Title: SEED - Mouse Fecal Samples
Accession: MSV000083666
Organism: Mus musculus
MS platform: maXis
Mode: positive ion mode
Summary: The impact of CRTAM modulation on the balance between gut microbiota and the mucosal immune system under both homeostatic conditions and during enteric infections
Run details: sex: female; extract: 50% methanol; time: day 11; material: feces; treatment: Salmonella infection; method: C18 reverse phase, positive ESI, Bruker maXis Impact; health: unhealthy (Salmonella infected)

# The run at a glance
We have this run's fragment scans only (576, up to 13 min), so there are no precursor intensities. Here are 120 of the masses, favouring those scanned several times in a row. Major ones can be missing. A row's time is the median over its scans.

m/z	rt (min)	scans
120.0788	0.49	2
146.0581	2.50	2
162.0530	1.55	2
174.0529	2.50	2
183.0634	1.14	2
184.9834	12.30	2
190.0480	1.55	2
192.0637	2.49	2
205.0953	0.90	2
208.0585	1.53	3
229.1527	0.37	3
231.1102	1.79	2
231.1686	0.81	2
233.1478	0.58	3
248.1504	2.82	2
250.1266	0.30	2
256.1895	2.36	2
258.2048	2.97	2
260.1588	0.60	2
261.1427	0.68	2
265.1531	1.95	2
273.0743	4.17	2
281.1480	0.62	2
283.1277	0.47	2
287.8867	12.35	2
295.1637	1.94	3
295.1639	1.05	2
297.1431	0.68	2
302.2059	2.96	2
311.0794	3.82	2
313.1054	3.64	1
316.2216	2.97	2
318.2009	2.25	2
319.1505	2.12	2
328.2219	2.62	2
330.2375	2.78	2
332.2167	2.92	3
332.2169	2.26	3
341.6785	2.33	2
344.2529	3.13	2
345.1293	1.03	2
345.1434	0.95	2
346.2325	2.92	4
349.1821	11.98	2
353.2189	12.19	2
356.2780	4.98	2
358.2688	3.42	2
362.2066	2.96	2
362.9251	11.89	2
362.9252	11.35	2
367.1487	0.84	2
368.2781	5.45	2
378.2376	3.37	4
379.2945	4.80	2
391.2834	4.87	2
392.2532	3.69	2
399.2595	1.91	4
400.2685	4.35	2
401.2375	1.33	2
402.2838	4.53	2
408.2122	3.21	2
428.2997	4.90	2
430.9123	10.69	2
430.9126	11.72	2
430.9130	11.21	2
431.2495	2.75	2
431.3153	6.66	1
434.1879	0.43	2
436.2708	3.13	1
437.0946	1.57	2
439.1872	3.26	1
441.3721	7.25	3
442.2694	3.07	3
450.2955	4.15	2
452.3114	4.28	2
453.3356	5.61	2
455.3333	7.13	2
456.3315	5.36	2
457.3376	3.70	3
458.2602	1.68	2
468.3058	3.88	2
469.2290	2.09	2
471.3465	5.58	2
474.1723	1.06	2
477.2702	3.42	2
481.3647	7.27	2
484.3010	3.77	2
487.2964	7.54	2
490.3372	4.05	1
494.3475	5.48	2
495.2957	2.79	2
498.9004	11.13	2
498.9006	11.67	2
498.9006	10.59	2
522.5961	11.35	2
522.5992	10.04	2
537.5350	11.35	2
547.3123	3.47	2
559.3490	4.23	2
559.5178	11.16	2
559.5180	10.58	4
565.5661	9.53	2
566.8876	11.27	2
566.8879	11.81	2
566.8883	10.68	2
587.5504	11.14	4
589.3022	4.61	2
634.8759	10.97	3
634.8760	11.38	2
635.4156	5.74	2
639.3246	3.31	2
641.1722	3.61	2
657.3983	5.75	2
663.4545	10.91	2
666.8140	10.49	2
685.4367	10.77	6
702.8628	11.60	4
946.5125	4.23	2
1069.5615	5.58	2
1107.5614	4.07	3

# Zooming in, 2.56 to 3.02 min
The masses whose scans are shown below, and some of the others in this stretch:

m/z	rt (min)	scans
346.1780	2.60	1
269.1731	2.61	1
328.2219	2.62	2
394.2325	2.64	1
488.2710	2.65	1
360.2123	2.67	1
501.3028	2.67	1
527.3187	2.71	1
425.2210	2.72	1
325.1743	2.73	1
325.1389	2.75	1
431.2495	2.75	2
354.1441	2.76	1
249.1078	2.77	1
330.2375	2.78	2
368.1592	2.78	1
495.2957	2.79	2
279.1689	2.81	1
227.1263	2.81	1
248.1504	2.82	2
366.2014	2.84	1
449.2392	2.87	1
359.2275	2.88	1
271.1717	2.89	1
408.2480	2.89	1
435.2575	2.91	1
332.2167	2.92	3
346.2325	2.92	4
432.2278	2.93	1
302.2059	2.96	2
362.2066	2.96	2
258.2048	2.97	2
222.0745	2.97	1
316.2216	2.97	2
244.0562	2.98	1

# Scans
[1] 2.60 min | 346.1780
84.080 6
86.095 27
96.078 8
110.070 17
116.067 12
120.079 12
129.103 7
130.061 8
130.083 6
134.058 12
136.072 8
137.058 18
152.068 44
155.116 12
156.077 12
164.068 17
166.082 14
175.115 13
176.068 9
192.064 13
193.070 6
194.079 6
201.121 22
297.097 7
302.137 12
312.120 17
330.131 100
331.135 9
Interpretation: Small ions: 86.095 C5H12N+, 84.080 C5H10N+.

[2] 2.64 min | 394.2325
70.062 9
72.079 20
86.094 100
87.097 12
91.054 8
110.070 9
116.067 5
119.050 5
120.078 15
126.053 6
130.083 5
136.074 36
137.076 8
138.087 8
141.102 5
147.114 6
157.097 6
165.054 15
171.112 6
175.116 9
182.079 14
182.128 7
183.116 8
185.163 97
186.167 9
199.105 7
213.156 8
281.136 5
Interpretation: [M+H]+ of C20H31N3O5; a weak lead is Val-Ile-Tyr, CCC(C)C(NC(=O)C(N)C(C)C)C(=O)NC(Cc1ccc(O)cc1)C(=O)O or something close to it. Confidence 0.51.
Peak assignments:
- 72.079 C4H10N+
- 86.094 C5H12N+
- 91.054 C7H7+
- 110.070 C5H8N3+
- 120.078 C8H10N+
- 126.053 C6H8NO2+
- 136.074 C8H10NO+
- 141.102 C7H13N2O+
- 147.114 C11H15+
- 165.054 C9H9O3+
- 171.112 C8H15N2O2+
- 182.079 C9H12NO3+
- 182.128 C9H16N3O+
- 183.116 C14H15+
- 185.163 C10H21N2O+
- 199.105 C9H15N2O3+ loss of C11H17NO2
- 213.156 C11H21N2O2+ loss of C9H11NO3
- 281.136 C15H21O5+ loss of C5H11N3

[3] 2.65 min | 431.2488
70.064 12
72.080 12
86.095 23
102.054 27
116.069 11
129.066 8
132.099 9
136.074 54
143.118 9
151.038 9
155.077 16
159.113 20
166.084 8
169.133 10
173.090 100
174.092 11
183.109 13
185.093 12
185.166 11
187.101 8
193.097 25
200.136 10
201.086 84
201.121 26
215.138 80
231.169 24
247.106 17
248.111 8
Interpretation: Ion C19H35N4O7+, likely [M+H]+ of C19H34N4O7; structure open. This scan alone may not settle the call. Confidence 0.92.
Peak assignments:
- 70.064 C4H8N+
- 72.080 C4H10N+
- 86.095 C5H12N+
- 102.054 C4H8NO2+
- 116.069 C5H10NO2+
- 129.066 C5H9N2O2+
- 136.074 C8H10NO+
- 151.038 C8H7O3+
- 159.113 C7H15N2O2+
- 166.084 C9H12NO2+
- 169.133 C9H17N2O+
- 173.090 C7H13N2O3+
- 185.093 C13H13O+
- 193.097 C10H13N2O2+
- 200.136 C9H18N3O2+
- 201.086 C8H13N2O4+
- 201.121 C9H17N2O3+
- 215.138 C10H19N2O3+
- 231.169 C11H23N2O3+

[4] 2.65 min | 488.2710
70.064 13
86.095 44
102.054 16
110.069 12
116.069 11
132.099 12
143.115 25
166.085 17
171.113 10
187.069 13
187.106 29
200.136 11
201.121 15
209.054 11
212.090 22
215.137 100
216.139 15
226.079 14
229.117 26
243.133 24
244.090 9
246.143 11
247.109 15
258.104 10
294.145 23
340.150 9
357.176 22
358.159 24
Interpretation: Small ions: 116.069 C5H10NO2+, 102.054 C4H8NO2+, 86.095 C5H12N+, 70.064 C4H8N+.

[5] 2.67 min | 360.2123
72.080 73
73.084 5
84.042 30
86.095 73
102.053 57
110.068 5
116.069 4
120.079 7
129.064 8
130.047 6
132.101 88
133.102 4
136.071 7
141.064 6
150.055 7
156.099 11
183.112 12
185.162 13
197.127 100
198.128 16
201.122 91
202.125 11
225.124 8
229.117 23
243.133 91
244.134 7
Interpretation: Ion C16H30N3O6+, likely [M+H]+ of C16H29N3O6; structure open. Confidence 0.98.
Possible structures for C16H29N3O6 [M+H]+ (probability):
- Val-Glu-Leu, CC(C)CC(NC(=O)C(CCC(=O)O)NC(=O)C(N)C(C)C)C(=O)O 0.11
- Glu-Leu-Val, CC(C)CC(NC(=O)C(N)CCC(=O)O)C(=O)NC(C(=O)O)C(C)C 0.06
- Val-Glu-Ile, CCC(C)C(NC(=O)C(CCC(=O)O)NC(=O)C(N)C(C)C)C(=O)O 0.06
- Glu-Val-Leu, CC(C)CC(NC(=O)C(NC(=O)C(N)CCC(=O)O)C(C)C)C(=O)O 0.04
- Glu-Ile-Val, CCC(C)C(NC(=O)C(N)CCC(=O)O)C(=O)NC(C(=O)O)C(C)C 0.03
- none of these 0.70
Peak assignments:
- 72.080 C4H10N+
- 84.042 C4H6NO+
- 86.095 C5H12N+
- 102.053 C4H8NO2+
- 116.069 C5H10NO2+
- 120.079 C8H10N+
- 129.064 C5H9N2O2+
- 130.047 C5H8NO3+
- 132.101 C6H14NO2+
- 136.071 C3H10N3O3+
- 141.064 C6H9N2O2+
- 156.099 C8H14NO2+
- 183.112 C9H15N2O2+ loss of C7H15NO4
- 185.162 C10H21N2O+ loss of C6H9NO5
- 197.127 C10H17N2O2+ loss of C6H13NO4
- 201.122 C9H17N2O3+ loss of C7H13NO3
- 229.117 C10H17N2O4+ loss of C6H13NO2
- 243.133 C11H19N2O4+ loss of C5H11NO2

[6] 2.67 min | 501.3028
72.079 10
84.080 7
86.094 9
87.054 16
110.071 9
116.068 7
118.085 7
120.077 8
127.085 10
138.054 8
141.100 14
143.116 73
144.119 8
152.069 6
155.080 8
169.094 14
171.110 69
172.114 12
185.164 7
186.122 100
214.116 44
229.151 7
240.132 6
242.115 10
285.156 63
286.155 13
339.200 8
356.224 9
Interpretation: Tentative composition C22H41N6O7+. This scan alone may not settle the call. Confidence 0.72.
Peak assignments:
- 72.079 C4H10N+
- 84.080 C5H10N+
- 86.094 C5H12N+
- 87.054 C3H7N2O+
- 110.071 C5H8N3+
- 118.085 C5H12NO2+
- 127.085 C6H11N2O+
- 138.054 C7H8NO2+
- 143.116 C7H15N2O+
- 152.069 C8H10NO2+
- 155.080 C7H11N2O2+
- 171.110 C8H15N2O2+
- 185.164 C10H21N2O+
- 186.122 C8H16N3O2+
- 214.116 C9H16N3O3+
- 240.132 C11H18N3O3+
- 242.115 C15H16NO2+
- 286.155 C9H24N3O7+
- 356.224 C16H30N5O4+ loss of C6H11NO3

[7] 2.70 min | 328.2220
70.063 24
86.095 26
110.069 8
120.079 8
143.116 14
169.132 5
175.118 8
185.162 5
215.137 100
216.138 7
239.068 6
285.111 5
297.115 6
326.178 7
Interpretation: Ion C16H30N3O4+, likely [M+H]+ of C16H29N3O4; structure open. Confidence 0.95.
Possible structures for C16H29N3O4 [M+H]+ (probability):
- Leu-Pro-Val, CC(C)CC(N)C(=O)N1CCCC1C(=O)NC(C(=O)O)C(C)C 0.27
- Ile-Pro-Val, CCC(C)C(N)C(=O)N1CCCC1C(=O)NC(C(=O)O)C(C)C 0.23
- none of these 0.50
Peak assignments:
- 70.063 C4H8N+
- 86.095 C5H12N+
- 110.069 C5H8N3+
- 120.079 C8H10N+
- 143.116 C7H15N2O+ loss of C9H15NO3
- 169.132 C9H17N2O+ loss of C7H13NO3
- 185.162 C10H21N2O+ loss of C6H9NO3
- 215.137 C10H19N2O3+ loss of C6H11NO

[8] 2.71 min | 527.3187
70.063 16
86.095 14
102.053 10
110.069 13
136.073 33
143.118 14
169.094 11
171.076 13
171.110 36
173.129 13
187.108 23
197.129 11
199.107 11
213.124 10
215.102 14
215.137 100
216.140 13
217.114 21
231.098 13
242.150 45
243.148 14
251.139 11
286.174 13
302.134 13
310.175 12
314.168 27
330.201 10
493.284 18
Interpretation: Small ions: 143.118 C7H15N2O+, 102.053 C4H8NO2+, 86.095 C5H12N+, 70.063 C4H8N+.

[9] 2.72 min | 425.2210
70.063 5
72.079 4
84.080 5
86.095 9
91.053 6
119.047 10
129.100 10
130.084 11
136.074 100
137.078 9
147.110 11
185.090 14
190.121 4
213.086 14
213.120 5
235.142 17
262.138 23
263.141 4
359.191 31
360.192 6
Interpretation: Small ions: 147.110 C6H15N2O2+, 86.095 C5H12N+.

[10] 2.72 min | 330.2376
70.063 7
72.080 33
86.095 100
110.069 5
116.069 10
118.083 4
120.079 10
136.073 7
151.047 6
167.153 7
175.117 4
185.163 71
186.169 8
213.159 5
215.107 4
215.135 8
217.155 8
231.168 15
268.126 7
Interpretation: Ion C16H32N3O4+, likely [M+H]+ of C16H31N3O4; structure open. Confidence 0.95.
Possible structures for C16H31N3O4 [M+H]+ (probability):
- Leu-Val-Val, CC(C)CC(N)C(=O)NC(C(=O)NC(C(=O)O)C(C)C)C(C)C 0.11
- Ile-Val-Val, CCC(C)C(N)C(=O)NC(C(=O)NC(C(=O)O)C(C)C)C(C)C 0.05
- Val-Ile-Val, CCC(C)C(NC(=O)C(N)C(C)C)C(=O)NC(C(=O)O)C(C)C 0.05
- Val-Leu-Val, CC(C)CC(NC(=O)C(N)C(C)C)C(=O)NC(C(=O)O)C(C)C 0.03
- none of these 0.76
Peak assignments:
- 70.063 C4H8N+
- 72.080 C4H10N+
- 86.095 C5H12N+
- 110.069 C5H8N3+
- 116.069 C5H10NO2+
- 120.079 C8H10N+
- 136.073 C8H10NO+
- 167.153 C10H19N2+ loss of C6H13NO4
- 185.163 C10H21N2O+ loss of C6H11NO3
- 213.159 C11H21N2O2+ loss of C5H11NO2
- 215.135 C10H19N2O3+ loss of C6H13NO
- 231.168 C11H23N2O3+ loss of C5H9NO

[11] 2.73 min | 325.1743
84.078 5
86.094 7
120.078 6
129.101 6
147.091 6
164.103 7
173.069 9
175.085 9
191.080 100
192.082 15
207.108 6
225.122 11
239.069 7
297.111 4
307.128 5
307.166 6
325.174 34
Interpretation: Ranked ion formulas (unconfirmed): C16H25N2O5+, score 0.78. If right, neutral C16H24N2O5, [M+H]+. If C16H25N2O5+: fragments: 225.122 C11H17N2O3+, 191.080 C10H11N2O2+, 175.085 C10H11N2O+, 173.069 C10H9N2O+, 147.091 C9H11N2+, 129.101 C6H13N2O+, 120.078 C8H10N+, 86.094 C5H12N+.

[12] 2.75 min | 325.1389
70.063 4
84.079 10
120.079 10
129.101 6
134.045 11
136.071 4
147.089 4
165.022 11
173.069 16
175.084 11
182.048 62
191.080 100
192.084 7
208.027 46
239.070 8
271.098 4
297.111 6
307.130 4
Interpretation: [M+H]+ of C15H20N2O6; best candidate, uncertain: Quinoxalinedione + 2Methyl +, Cc1cc2[nH]c(=O)c(=O)n(CC(O)C(O)C(O)CO)c2cc1C. Confidence 0.62.
Possible structures for C15H20N2O6 [M+H]+ (probability):
- Quinoxalinedione + 2Methyl +, Cc1cc2[nH]c(=O)c(=O)n(CC(O)C(O)C(O)CO)c2cc1C 0.62
- none of these 0.38
Peak assignments:
- 84.079 C5H10N+
- 120.079 C8H10N+
- 129.101 C6H13N2O+ loss of C9H8O5
- 147.089 C9H11N2+ loss of C6H10O6
- 173.069 C10H9N2O+ loss of C5H12O5
- 175.084 C10H11N2O+ loss of C5H10O5
- 191.080 C10H11N2O2+ loss of C5H10O4

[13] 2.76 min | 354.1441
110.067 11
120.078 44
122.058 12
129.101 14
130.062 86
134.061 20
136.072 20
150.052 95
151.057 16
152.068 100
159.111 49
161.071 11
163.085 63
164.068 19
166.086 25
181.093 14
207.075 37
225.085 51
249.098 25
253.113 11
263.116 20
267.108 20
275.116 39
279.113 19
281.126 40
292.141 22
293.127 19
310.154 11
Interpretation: Ion C19H20N3O4+, likely [M+H]+ of C19H19N3O4; structure open. Confidence 0.85.
Possible structures for C19H19N3O4 [M+H]+ (probability):
- Cc1ncc(CO)c(C2NC(C(=O)O)Cc3c2[nH]c2ccccc32)c1O 0.46
- Cc1ncc(CO)c(C=NC(Cc2c[nH]c3ccccc23)C(=O)O)c1O 0.09
- O=C(O)C1=CC(=CC=NC(Cc2c[nH]c3ccccc23)C(=O)O)CCN1 0.03
- none of these 0.42
Peak assignments:
- 120.078 C8H10N+
- 122.058 C7H8NO+
- 129.101 C6H13N2O+
- 130.062 C9H8N+
- 150.052 C8H8NO2+
- 152.068 C8H10NO2+
- 163.085 C9H11N2O+ loss of C10H9NO3
- 164.068 C9H10NO2+ loss of C10H10N2O2
- 166.086 C9H12NO2+ loss of C10H8N2O2
- 207.075 C10H11N2O3+ loss of C9H9NO
- 225.085 C10H13N2O4+ loss of C9H7N
- 249.098 C16H13N2O+ loss of C3H7NO3
- 263.116 C17H15N2O+ loss of C2H5NO3
- 267.108 C16H15N2O2+ loss of C3H5NO2
- 275.116 C18H15N2O+ loss of CH5NO3
- 281.126 C17H17N2O2+ loss of C2H3NO2
- 292.141 C18H18N3O+ loss of CH2O3
- 293.127 C18H17N2O2+ loss of CH3NO2
- 310.154 C18H20N3O2+ loss of CO2

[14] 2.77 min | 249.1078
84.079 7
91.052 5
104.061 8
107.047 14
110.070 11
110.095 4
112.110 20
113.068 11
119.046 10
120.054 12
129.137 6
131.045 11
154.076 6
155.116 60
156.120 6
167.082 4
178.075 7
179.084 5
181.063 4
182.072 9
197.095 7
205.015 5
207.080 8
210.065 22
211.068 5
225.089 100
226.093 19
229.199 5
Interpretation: Ion formula C12H18NaO4+; adduct and structure open. This ion alone may not settle the call. Much of the strong signal is not assigned to this ion.

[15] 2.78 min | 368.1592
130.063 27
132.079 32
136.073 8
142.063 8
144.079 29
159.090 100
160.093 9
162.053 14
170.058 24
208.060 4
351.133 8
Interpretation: Likely Tryptophyltyrosine, NC(Cc1c[nH]c2ccccc12)C(=O)NC(Cc1ccc(O)cc1)C(=O)O or a close isomer (C20H21N3O4, [M+H]+). Confidence 0.70.
Peak assignments:
- 130.063 C9H8N+
- 132.079 C9H10N+
- 136.073 C8H10NO+
- 142.063 C10H8N+
- 144.079 C10H10N+
- 159.090 C10H11N2+
- 162.053 C9H8NO2+
- 170.058 C11H8NO+ loss of C9H14N2O3
- 351.133 C20H19N2O4+ loss of NH3

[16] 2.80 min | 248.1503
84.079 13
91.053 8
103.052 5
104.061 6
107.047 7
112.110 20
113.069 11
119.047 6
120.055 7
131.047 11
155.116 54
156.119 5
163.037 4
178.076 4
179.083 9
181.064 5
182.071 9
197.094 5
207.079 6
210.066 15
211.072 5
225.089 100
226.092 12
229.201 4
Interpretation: Small ions: 112.110 C7H14N+, 84.079 C5H10N+.

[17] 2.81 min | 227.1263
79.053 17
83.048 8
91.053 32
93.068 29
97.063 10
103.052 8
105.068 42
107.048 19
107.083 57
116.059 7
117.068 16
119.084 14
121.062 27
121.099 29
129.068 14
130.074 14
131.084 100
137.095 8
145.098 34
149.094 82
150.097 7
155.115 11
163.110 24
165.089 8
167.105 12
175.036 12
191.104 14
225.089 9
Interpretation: [M+H]+ of 12-hydroxyjasmonic acid (C12H18O4); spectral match. C1(CC(=O)O)CCC(=O)C1CC=CCCO.
Peak assignments:
- 79.053 C6H7+ loss of C6H12O4
- 83.048 C5H7O+ loss of C7H12O3
- 91.053 C7H7+ loss of C5H12O4
- 93.068 C7H9+ loss of C5H10O4
- 97.063 C6H9O+ loss of C6H10O3
- 103.052 C8H7+
- 105.068 C8H9+ loss of C4H10O4
- 107.048 C7H7O+ loss of C5H12O3
- 107.083 C8H11+ loss of C4H8O4
- 117.068 C9H9+
- 119.084 C9H11+ loss of C3H8O4
- 121.062 C8H9O+ loss of C4H10O3
- 121.099 C9H13+ loss of C3H6O4
- 129.068 C10H9+
- 131.084 C10H11+
- 137.095 C9H13O+ loss of C3H6O3
- 145.098 C11H13+
- 149.094 C10H13O+ loss of C2H6O3
- 163.110 C11H15O+ loss of CH2O2 + H2O
- 165.089 C10H13O2+ loss of C2H6O2
- 167.105 C10H15O2+ from *C1CCC(=O)C1CC=CCCO
- 191.104 C12H15O2+ loss of 2 H2O

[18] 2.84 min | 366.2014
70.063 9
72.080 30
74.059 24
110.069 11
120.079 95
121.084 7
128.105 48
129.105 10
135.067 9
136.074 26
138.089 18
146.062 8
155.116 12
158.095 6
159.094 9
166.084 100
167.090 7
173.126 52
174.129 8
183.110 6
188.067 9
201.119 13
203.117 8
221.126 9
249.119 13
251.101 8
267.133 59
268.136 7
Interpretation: Ion C18H28N3O5+, likely [M+H]+ of C18H27N3O5; structure open. Confidence 0.93.
Possible structures for C18H27N3O5 [M+H]+ (probability):
- Val-Thr-Phe, CC(C)C(N)C(=O)NC(C(=O)NC(Cc1ccccc1)C(=O)O)C(C)O 0.11
- Thr-Val-Phe, CC(C)C(NC(=O)C(N)C(C)O)C(=O)NC(Cc1ccccc1)C(=O)O 0.07
- none of these 0.82
Peak assignments:
- 70.063 C4H8N+
- 72.080 C4H10N+
- 74.059 C3H8NO+
- 110.069 C5H8N3+
- 120.079 C8H10N+
- 128.105 C7H14NO+
- 136.074 C8H10NO+
- 138.089 C8H12NO+
- 155.116 C8H15N2O+
- 158.095 C11H12N+
- 166.084 C9H12NO2+
- 173.126 C8H17N2O2+ loss of C10H11NO3
- 183.110 C9H15N2O2+ loss of C9H13NO3
- 188.067 C11H10NO2+ loss of C7H18N2O3
- 201.119 C9H17N2O3+ loss of C9H11NO2
- 203.117 C12H15N2O+ loss of C6H13NO4
- 221.126 C12H17N2O2+ loss of C6H11NO3
- 249.119 C13H17N2O3+ loss of C5H11NO2
- 267.133 C13H19N2O4+ loss of C5H9NO

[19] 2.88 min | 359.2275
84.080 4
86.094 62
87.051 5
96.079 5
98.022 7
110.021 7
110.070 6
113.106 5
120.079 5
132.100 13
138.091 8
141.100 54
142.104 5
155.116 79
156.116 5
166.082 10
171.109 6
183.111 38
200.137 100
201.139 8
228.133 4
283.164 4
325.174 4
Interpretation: Ion C16H31N4O5+, likely [M+H]+ of C16H30N4O5; structure open. Confidence 0.99.
Peak assignments:
- 84.080 C5H10N+
- 86.094 C5H12N+
- 96.079 C6H10N+
- 98.022 C4H4NO2+
- 110.070 C5H8N3+
- 113.106 C6H13N2+
- 120.079 C8H10N+
- 132.100 C6H14NO2+
- 138.091 C8H12NO+
- 141.100 C7H13N2O+
- 155.116 C8H15N2O+
- 183.111 C9H15N2O2+ loss of C7H16N2O3
- 200.137 C9H18N3O2+ loss of C7H13NO3
- 228.133 C10H18N3O3+ loss of C6H13NO2
- 283.164 C14H23N2O4+ loss of C2H8N2O

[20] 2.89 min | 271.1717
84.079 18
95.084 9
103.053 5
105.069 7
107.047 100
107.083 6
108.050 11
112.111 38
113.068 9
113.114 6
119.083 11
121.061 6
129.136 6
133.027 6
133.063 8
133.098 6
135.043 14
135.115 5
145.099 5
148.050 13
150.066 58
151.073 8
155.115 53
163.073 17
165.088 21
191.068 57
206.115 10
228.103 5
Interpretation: Small ions: 129.136 C7H17N2+, 112.111 C7H14N+, 95.084 C7H11+, 84.079 C5H10N+.

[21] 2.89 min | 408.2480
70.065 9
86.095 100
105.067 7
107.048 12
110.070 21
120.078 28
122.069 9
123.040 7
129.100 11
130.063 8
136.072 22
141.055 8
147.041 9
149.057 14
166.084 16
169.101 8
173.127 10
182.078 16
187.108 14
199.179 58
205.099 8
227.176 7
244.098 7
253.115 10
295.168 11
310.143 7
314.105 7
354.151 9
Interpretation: Tentative composition C21H34N3O5+. Confidence 0.81.
Possible structures for C21H33N3O5 [M+H]+ (probability):
- Ile-Ile-Tyr, CCC(C)C(N)C(=O)NC(C(=O)NC(Cc1ccc(O)cc1)C(=O)O)C(C)CC 0.21
- Leu-Ile-Tyr, CCC(C)C(NC(=O)C(N)CC(C)C)C(=O)NC(Cc1ccc(O)cc1)C(=O)O 0.12
- Leu-Leu-Tyr, CC(C)CC(N)C(=O)NC(CC(C)C)C(=O)NC(Cc1ccc(O)cc1)C(=O)O 0.12
- Ile-Leu-Tyr, CCC(C)C(N)C(=O)NC(CC(C)C)C(=O)NC(Cc1ccc(O)cc1)C(=O)O 0.10
- none of these 0.45
Peak assignments:
- 70.065 C4H8N+
- 86.095 C5H12N+
- 107.048 C7H7O+
- 110.070 C5H8N3+
- 122.069 C6H8N3+
- 123.040 C2H7N2O4+
- 129.100 C6H13N2O+
- 130.063 C9H8N+
- 141.055 C7H9O3+
- 166.084 C9H12NO2+
- 173.127 C8H17N2O2+
- 182.078 C9H12NO3+
- 199.179 C11H23N2O+
- 205.099 C16H13+
- 227.176 C17H23+ loss of C4H11N3O5
- 253.115 C12H17N2O4+ loss of C9H17NO
- 295.168 C20H23O2+

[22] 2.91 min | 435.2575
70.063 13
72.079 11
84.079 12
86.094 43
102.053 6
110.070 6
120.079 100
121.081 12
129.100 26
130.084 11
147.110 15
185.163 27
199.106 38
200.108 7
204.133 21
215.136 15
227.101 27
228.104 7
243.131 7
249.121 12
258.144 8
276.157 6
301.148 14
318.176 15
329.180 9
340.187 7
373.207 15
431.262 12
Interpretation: Small ions: 147.110 C6H15N2O2+, 102.053 C4H8NO2+, 86.094 C5H12N+, 84.079 C5H10N+, 72.079 C4H10N+, 70.063 C4H8N+. Ranked ion formulas (unconfirmed): C22H35N4O5+, score 0.09.

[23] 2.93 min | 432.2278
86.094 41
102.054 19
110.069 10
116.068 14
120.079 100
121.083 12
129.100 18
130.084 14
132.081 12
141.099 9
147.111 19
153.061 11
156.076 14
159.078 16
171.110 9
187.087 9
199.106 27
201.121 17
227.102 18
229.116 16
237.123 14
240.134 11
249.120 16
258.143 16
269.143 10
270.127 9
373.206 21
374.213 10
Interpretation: Small ions: 116.068 C5H10NO2+, 102.054 C4H8NO2+, 86.094 C5H12N+.

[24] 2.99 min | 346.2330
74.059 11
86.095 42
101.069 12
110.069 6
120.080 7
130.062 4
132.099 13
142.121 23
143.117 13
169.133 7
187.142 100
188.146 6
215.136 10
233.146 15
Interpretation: Ion C16H32N3O5+, likely [M+H]+ of C16H31N3O5; structure open. Confidence 0.95.
Possible structures for C16H31N3O5 [M+H]+ (probability):
- Thr-Ile-Leu, CCC(C)C(NC(=O)C(N)C(C)O)C(=O)NC(CC(C)C)C(=O)O 0.10
- Thr-Ile-Ile, CCC(C)C(NC(=O)C(NC(=O)C(N)C(C)O)C(C)CC)C(=O)O 0.08
- Thr-Leu-Ile, CCC(C)C(NC(=O)C(CC(C)C)NC(=O)C(N)C(C)O)C(=O)O 0.05
- Thr-Leu-Leu, CC(C)CC(NC(=O)C(CC(C)C)NC(=O)C(N)C(C)O)C(=O)O 0.04
- none of these 0.73
Peak assignments:
- 74.059 C3H8NO+
- 86.095 C5H12N+
- 101.069 C4H9N2O+
- 110.069 C5H8N3+
- 120.080 C8H10N+
- 130.062 C9H8N+
- 132.099 C6H14NO2+
- 142.121 C8H16NO+
- 143.117 C7H15N2O+
- 169.133 C9H17N2O+ loss of C7H15NO4
- 187.142 C9H19N2O2+ loss of C7H13NO3
- 215.136 C10H19N2O3+ loss of C6H13NO2
- 233.146 C10H21N2O4+ loss of C6H11NO

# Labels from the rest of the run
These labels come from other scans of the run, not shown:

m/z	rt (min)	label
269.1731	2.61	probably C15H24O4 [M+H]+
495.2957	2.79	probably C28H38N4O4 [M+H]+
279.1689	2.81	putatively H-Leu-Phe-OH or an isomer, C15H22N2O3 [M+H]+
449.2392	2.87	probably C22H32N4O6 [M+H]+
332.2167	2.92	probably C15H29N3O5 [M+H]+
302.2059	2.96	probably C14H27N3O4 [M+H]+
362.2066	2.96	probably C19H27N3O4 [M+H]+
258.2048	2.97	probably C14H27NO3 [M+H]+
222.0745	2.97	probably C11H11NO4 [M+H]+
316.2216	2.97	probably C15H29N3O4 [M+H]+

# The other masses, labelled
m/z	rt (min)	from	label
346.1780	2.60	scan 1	not assigned
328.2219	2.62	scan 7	probably C16H29N3O4 [M+H]+
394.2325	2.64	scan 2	tentatively Val-Ile-Tyr or an isomer, C20H31N3O5 [M+H]+
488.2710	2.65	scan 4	not assigned
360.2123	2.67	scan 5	probably C16H29N3O6 [M+H]+
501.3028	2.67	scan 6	tentatively C22H41N6O7+
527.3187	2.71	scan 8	not assigned
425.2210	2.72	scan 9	not assigned
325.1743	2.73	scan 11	not assigned
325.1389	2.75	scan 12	tentatively Quinoxalinedione + 2Methyl +, C15H20N2O6 [M+H]+
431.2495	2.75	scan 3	probably C19H34N4O7 [M+H]+
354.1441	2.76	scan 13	probably C19H19N3O4 [M+H]+
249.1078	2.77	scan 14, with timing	probably [M+Na]+ of the molecule that gives 227.1263 (putatively 12-hydroxyjasmonic acid)
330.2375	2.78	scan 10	probably C16H31N3O4 [M+H]+
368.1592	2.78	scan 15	likely Tryptophyltyrosine or an isomer, C20H21N3O4 [M+H]+
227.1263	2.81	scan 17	putatively 12-hydroxyjasmonic acid, C12H18O4 [M+H]+
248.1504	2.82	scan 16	not assigned
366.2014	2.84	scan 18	probably C18H27N3O5 [M+H]+
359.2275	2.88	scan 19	probably C16H30N4O5 [M+H]+
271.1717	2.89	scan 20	not assigned
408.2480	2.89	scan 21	tentatively C21H34N3O5+
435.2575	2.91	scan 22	not assigned
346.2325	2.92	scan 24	probably C16H31N3O5 [M+H]+
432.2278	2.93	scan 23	not assigned
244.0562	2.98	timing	probably [M+Na]+ of the molecule that gives 222.0745 (C11H11NO4)

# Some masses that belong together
- At 2.81 min, 2 masses probably come from one molecule, putatively 12-hydroxyjasmonic acid (C12H18O4): 227.1263 [M+H]+ and 249.1078 [M+Na]+.
- At 2.97 min, 2 masses probably come from one molecule, C11H11NO4: 222.0745 [M+H]+ and 244.0562 [M+Na]+.